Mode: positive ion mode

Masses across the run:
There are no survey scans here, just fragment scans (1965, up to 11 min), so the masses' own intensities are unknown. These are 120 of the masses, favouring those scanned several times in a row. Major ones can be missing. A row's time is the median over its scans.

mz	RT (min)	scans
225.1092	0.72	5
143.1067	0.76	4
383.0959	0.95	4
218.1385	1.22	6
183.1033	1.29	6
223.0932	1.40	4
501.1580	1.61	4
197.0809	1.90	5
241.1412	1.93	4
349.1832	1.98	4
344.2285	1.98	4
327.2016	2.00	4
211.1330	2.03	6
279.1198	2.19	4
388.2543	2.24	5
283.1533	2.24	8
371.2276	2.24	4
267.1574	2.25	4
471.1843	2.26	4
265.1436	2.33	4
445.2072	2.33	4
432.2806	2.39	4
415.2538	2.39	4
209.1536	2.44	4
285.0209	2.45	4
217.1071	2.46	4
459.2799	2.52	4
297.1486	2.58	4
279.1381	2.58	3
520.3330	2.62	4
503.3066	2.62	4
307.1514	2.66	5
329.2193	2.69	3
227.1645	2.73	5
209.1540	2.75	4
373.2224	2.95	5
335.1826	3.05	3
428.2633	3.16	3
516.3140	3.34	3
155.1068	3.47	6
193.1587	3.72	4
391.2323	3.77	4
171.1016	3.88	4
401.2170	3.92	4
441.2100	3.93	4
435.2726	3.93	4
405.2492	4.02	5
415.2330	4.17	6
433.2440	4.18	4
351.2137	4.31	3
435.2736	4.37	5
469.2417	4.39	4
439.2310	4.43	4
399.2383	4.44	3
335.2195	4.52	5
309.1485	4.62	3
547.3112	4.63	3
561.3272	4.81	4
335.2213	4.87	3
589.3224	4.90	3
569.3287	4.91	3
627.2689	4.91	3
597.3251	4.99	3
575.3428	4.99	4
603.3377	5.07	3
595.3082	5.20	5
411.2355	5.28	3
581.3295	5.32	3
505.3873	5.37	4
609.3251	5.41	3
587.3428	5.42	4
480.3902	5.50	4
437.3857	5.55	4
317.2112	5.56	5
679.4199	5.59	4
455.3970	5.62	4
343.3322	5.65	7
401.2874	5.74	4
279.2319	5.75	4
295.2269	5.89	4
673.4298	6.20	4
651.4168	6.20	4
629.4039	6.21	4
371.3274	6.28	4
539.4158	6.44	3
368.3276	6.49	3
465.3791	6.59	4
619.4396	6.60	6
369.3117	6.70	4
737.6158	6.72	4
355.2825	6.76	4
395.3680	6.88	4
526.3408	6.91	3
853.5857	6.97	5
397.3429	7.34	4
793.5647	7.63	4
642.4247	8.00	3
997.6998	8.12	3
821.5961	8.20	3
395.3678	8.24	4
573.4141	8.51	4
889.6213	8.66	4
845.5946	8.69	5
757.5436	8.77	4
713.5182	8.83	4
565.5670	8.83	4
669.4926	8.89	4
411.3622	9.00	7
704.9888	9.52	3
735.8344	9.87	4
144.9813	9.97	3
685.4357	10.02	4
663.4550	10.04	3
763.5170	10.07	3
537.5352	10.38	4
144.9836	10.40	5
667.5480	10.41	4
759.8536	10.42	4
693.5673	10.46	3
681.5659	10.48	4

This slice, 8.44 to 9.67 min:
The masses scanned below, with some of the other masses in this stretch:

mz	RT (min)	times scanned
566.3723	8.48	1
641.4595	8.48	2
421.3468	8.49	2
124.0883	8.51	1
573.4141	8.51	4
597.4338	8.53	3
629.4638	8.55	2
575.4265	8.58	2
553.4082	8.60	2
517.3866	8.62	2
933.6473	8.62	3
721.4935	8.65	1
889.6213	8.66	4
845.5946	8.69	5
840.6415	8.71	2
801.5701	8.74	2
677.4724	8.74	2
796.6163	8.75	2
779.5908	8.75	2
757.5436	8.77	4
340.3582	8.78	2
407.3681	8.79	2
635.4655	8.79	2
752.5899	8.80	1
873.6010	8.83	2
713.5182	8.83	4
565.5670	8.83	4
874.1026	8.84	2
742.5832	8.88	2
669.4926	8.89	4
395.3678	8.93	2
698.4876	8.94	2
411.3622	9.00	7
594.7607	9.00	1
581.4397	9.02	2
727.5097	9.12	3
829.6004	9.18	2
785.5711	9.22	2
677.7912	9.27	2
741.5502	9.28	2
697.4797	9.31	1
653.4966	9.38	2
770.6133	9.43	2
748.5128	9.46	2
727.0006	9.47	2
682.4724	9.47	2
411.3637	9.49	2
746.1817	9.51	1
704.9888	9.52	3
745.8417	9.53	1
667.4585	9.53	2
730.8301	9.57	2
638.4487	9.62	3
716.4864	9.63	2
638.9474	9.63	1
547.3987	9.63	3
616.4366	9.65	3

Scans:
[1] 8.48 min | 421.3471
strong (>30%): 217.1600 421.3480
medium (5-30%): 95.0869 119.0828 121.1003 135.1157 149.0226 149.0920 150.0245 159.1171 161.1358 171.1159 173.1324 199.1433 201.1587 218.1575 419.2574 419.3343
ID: Best ion formula, uncertain: C30H45O+. This scan alone may not settle the call.

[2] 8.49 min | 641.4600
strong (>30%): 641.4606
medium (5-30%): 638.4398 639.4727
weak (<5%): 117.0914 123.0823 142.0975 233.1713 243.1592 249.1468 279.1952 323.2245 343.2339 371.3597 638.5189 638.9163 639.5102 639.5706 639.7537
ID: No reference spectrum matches. No confident formula. Fragments with one fitting formula: 142.0975 C6H12N3O+, 117.0914 C6H13O2+.

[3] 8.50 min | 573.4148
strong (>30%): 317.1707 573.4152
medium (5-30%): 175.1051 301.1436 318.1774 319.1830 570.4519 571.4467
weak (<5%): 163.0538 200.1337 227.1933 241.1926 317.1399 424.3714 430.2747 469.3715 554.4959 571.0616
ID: Best ion formula, uncertain: C35H57O6+.

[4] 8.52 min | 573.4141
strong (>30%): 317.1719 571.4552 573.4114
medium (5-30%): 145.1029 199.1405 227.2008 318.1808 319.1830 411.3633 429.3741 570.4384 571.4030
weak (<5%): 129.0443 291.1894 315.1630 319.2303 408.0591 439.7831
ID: Best ion formula, uncertain: C33H58NaO6+. This scan alone may not settle the call.
Peaks: 227.2008: C14H27O2+ | 317.1719: C17H26NaO4+ | 318.1808: C17H27NaO4+• | 411.3633: C29H47O+ | 429.3741: C29H49O2+ | 573.4114: C33H58NaO6+ precursor

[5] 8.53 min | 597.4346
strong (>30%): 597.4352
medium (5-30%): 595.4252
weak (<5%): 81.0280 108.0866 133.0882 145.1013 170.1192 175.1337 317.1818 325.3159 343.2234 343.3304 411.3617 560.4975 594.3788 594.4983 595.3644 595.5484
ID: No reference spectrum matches. No confident formula. Fragments with one fitting formula: 145.1013 C11H13+.

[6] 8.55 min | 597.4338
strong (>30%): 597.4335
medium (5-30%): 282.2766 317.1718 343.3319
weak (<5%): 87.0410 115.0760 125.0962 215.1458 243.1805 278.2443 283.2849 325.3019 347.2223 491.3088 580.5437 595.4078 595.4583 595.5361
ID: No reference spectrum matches. No confident formula. Fragments with one fitting formula: 125.0962 C8H13O+, 115.0760 C6H11O2+.

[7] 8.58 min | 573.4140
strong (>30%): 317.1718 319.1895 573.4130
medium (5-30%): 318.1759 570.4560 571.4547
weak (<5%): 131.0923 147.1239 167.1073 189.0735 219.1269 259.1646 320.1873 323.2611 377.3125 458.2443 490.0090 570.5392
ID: Best ion formula, uncertain: C33H58NaO6+. This scan alone may not settle the call.
Peaks: 167.1073: C10H15O2+ | 189.0735: C6H14NaO5+ | 317.1718: C17H26NaO4+ | 573.4130: C33H58NaO6+ precursor

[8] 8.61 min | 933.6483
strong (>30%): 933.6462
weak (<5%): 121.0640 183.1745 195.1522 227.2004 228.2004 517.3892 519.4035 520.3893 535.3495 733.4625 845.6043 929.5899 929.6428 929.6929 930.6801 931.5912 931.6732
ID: Best ion formula, uncertain: C48H94NaO15+. Another ion of the same compound would help confirm this.

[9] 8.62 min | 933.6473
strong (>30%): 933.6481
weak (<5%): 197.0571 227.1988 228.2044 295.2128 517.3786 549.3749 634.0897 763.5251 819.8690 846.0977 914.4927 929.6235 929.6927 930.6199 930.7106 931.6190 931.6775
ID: Best ion formula, uncertain: C48H94NaO15+. Another ion of the same compound would help confirm this.

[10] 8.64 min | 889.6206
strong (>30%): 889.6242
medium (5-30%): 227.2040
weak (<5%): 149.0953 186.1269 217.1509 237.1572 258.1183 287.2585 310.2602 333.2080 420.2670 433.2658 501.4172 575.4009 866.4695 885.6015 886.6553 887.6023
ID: Best ion formula, uncertain: C46H90NaO14+. This scan alone may not settle the call.

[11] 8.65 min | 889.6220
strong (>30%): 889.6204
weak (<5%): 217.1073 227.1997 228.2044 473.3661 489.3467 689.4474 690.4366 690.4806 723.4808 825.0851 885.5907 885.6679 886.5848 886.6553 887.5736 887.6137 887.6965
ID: Best ion formula, uncertain: C46H90NaO14+. This scan alone may not settle the call.

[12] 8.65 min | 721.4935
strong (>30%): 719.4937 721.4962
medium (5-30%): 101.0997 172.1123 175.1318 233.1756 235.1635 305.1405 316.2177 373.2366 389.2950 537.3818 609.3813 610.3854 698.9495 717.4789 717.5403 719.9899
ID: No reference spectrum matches. No confident formula. Fragments with one fitting formula: 172.1123 C12H14N+.

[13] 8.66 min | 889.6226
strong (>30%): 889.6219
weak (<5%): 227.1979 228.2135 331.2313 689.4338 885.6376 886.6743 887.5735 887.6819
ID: Best ion formula, uncertain: C46H90NaO14+. This scan alone may not settle the call.

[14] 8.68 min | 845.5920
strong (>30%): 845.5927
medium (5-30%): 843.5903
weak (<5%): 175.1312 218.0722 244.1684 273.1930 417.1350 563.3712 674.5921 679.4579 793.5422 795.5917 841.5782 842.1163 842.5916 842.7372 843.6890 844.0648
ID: Best ion formula, uncertain: C44H86NaO13+. This scan alone may not settle the call.

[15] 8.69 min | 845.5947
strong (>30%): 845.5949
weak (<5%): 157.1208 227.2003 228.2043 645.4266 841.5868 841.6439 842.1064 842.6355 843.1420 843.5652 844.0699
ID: Best ion formula, uncertain: C44H86NaO13+. This scan alone may not settle the call.

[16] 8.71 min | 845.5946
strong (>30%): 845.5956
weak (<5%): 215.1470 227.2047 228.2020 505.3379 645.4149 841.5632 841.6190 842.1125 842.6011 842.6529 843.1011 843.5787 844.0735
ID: Best ion formula, uncertain: C44H86NaO13+. This scan alone may not settle the call.

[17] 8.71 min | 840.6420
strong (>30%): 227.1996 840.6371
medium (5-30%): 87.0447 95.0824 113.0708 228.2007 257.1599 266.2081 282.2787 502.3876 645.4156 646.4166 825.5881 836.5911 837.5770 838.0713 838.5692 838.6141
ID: Best ion formula, uncertain: C44H90NO13+. This scan alone may not settle the call.

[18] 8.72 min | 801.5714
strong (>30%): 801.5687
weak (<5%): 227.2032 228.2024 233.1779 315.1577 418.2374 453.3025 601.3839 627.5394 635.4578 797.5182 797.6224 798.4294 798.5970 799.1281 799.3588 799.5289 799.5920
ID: Best ion formula, uncertain: C42H82NaO12+. This scan alone may not settle the call.

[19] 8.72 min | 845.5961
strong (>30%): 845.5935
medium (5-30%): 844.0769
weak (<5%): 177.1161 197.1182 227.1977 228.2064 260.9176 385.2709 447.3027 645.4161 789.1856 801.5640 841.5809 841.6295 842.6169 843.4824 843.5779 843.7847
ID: Best ion formula, uncertain: C44H86NaO13+. This scan alone may not settle the call.

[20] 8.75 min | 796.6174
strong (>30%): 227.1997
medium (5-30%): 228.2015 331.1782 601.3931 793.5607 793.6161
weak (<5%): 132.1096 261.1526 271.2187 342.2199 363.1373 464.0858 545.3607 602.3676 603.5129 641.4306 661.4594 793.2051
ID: Tentatively CCCCCCCCCCCC(=O)OCCOCCOCCOCCOCCOCCOCCOCCOCCOC(=O)CCCCCCCCCCC or a related isomer (C42H82O12, [M+NH4]+). This scan alone may not settle the call.
Peaks: 227.1997: C14H27O2+

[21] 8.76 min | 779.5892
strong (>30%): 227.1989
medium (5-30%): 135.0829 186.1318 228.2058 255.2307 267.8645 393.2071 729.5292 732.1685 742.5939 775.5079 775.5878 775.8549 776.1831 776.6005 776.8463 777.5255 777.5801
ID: Best ion formula, uncertain: C42H83O12+. Another ion of the same compound would help confirm this.

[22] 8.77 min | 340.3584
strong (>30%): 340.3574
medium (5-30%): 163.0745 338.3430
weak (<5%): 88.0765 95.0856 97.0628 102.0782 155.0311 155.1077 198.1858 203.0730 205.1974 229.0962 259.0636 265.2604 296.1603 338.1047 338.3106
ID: Best ion formula, uncertain: C22H46NO+. This scan alone may not settle the call.

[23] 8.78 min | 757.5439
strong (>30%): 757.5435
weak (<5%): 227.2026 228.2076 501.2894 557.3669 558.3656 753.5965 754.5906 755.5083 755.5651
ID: Best ion formula, uncertain: C40H78NaO11+. Another ion of the same compound would help confirm this.

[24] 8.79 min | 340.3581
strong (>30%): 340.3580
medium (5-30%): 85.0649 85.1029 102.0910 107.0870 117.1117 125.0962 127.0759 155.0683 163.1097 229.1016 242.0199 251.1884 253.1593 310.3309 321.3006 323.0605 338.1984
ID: Best ion formula, uncertain: C22H46NO+. This scan alone may not settle the call.

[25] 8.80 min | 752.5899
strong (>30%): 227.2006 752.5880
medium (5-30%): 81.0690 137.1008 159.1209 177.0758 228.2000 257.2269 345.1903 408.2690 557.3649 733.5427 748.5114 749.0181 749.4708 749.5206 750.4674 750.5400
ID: Likely CCCCCCCCCCCC(=O)OCCOCCOCCOCCOCCOCCOCCOCCOC(=O)CCCCCCCCCCC or a close isomer (C40H78O11, [M+NH4]+). This scan alone may not settle the call.
Peaks: 81.0690: C6H9+ | 177.0758: C7H13O5+ | 227.2006: C14H27O2+ | 257.2269: C19H29+ | 345.1903: C17H29O7+ | 752.5880: C40H82NO11+ precursor

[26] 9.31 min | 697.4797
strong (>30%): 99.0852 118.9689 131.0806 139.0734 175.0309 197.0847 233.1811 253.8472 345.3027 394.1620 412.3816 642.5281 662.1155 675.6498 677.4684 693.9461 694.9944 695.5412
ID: Best ion formula, uncertain: C39H70O8P+.

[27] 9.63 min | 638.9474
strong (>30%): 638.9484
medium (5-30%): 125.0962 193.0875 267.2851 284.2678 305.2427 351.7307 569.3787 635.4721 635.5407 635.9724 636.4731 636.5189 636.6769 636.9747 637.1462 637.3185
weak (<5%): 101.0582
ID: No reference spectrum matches. No confident formula. Fragments with one fitting formula: 125.0962 C8H13O+.

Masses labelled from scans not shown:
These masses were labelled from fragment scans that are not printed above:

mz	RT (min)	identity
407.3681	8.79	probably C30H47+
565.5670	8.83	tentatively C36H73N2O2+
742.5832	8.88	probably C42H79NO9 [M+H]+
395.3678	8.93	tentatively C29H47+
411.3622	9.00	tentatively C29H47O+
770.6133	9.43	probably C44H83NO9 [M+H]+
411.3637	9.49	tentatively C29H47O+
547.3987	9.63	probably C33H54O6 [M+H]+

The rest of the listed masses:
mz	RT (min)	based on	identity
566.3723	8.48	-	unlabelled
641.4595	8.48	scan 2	unlabelled
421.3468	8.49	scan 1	tentatively C30H45O+
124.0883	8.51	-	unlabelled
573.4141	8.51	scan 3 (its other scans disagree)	tentatively C35H57O6+
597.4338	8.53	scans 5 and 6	unlabelled
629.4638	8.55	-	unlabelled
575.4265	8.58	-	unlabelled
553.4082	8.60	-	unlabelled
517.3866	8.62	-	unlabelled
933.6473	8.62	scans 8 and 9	tentatively C48H94NaO15+, in a PEG-type series, so probably a contaminant
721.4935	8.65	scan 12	unlabelled
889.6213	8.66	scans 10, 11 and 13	tentatively C46H90NaO14+, in a PEG-type series, so probably a contaminant
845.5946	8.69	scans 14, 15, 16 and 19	tentatively C44H86NaO13+, in a PEG-type series, so probably a contaminant
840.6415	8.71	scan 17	tentatively C44H90NO13+
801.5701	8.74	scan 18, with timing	probably [M+Na]+ of the molecule that gives 796.6163 (C42H82O12), usually a lab contaminant
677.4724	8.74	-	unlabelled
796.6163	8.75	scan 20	tentatively CCCCCCCCCCCC(=O)OCCOCCOCCOCCOCCOCCOCCOCCOCCOC(=O)CCCCCCCCCCC or an isomer, C42H82O12 [M+NH4]+, usually a lab contaminant
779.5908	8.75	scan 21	tentatively C42H83O12+
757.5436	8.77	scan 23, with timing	probably [M+Na]+ of the molecule that gives 752.5899 (C40H78O11), usually a lab contaminant
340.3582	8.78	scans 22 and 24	tentatively C22H46NO+
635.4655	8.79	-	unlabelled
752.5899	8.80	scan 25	likely CCCCCCCCCCCC(=O)OCCOCCOCCOCCOCCOCCOCCOCCOC(=O)CCCCCCCCCCC or an isomer, C40H78O11 [M+NH4]+, usually a lab contaminant
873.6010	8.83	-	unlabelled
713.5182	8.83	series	likely an ethoxylated polymer, in a series with steps of C2H4O
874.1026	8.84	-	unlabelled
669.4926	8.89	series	likely an ethoxylated polymer, in a series with steps of C2H4O
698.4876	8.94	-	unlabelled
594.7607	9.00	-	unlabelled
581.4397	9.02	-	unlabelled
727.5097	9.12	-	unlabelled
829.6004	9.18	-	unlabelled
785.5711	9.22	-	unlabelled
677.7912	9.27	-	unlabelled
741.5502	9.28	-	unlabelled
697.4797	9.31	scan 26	tentatively C39H70O8P+
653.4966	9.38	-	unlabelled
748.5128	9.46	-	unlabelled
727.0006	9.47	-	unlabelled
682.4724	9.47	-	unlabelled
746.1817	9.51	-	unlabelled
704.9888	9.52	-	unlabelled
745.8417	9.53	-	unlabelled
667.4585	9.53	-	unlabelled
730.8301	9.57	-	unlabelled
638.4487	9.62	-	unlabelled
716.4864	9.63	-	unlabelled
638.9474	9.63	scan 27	unlabelled
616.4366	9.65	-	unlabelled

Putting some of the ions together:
- At 8.75 min, 2 masses probably come from one molecule, tentatively CCCCCCCCCCCC(=O)OCCOCCOCCOCCOCCOCCOCCOCCOCCOC(=O)CCCCCCCCCCC or an isomer (C42H82O12), usually a lab contaminant: 796.6163 [M+NH4]+ and 801.5701 [M+Na]+.
- At 8.80 min, 2 masses probably come from one molecule, likely CCCCCCCCCCCC(=O)OCCOCCOCCOCCOCCOCCOCCOCCOC(=O)CCCCCCCCCCC or an isomer (C40H78O11), usually a lab contaminant: 752.5899 [M+NH4]+ and 757.5436 [M+Na]+.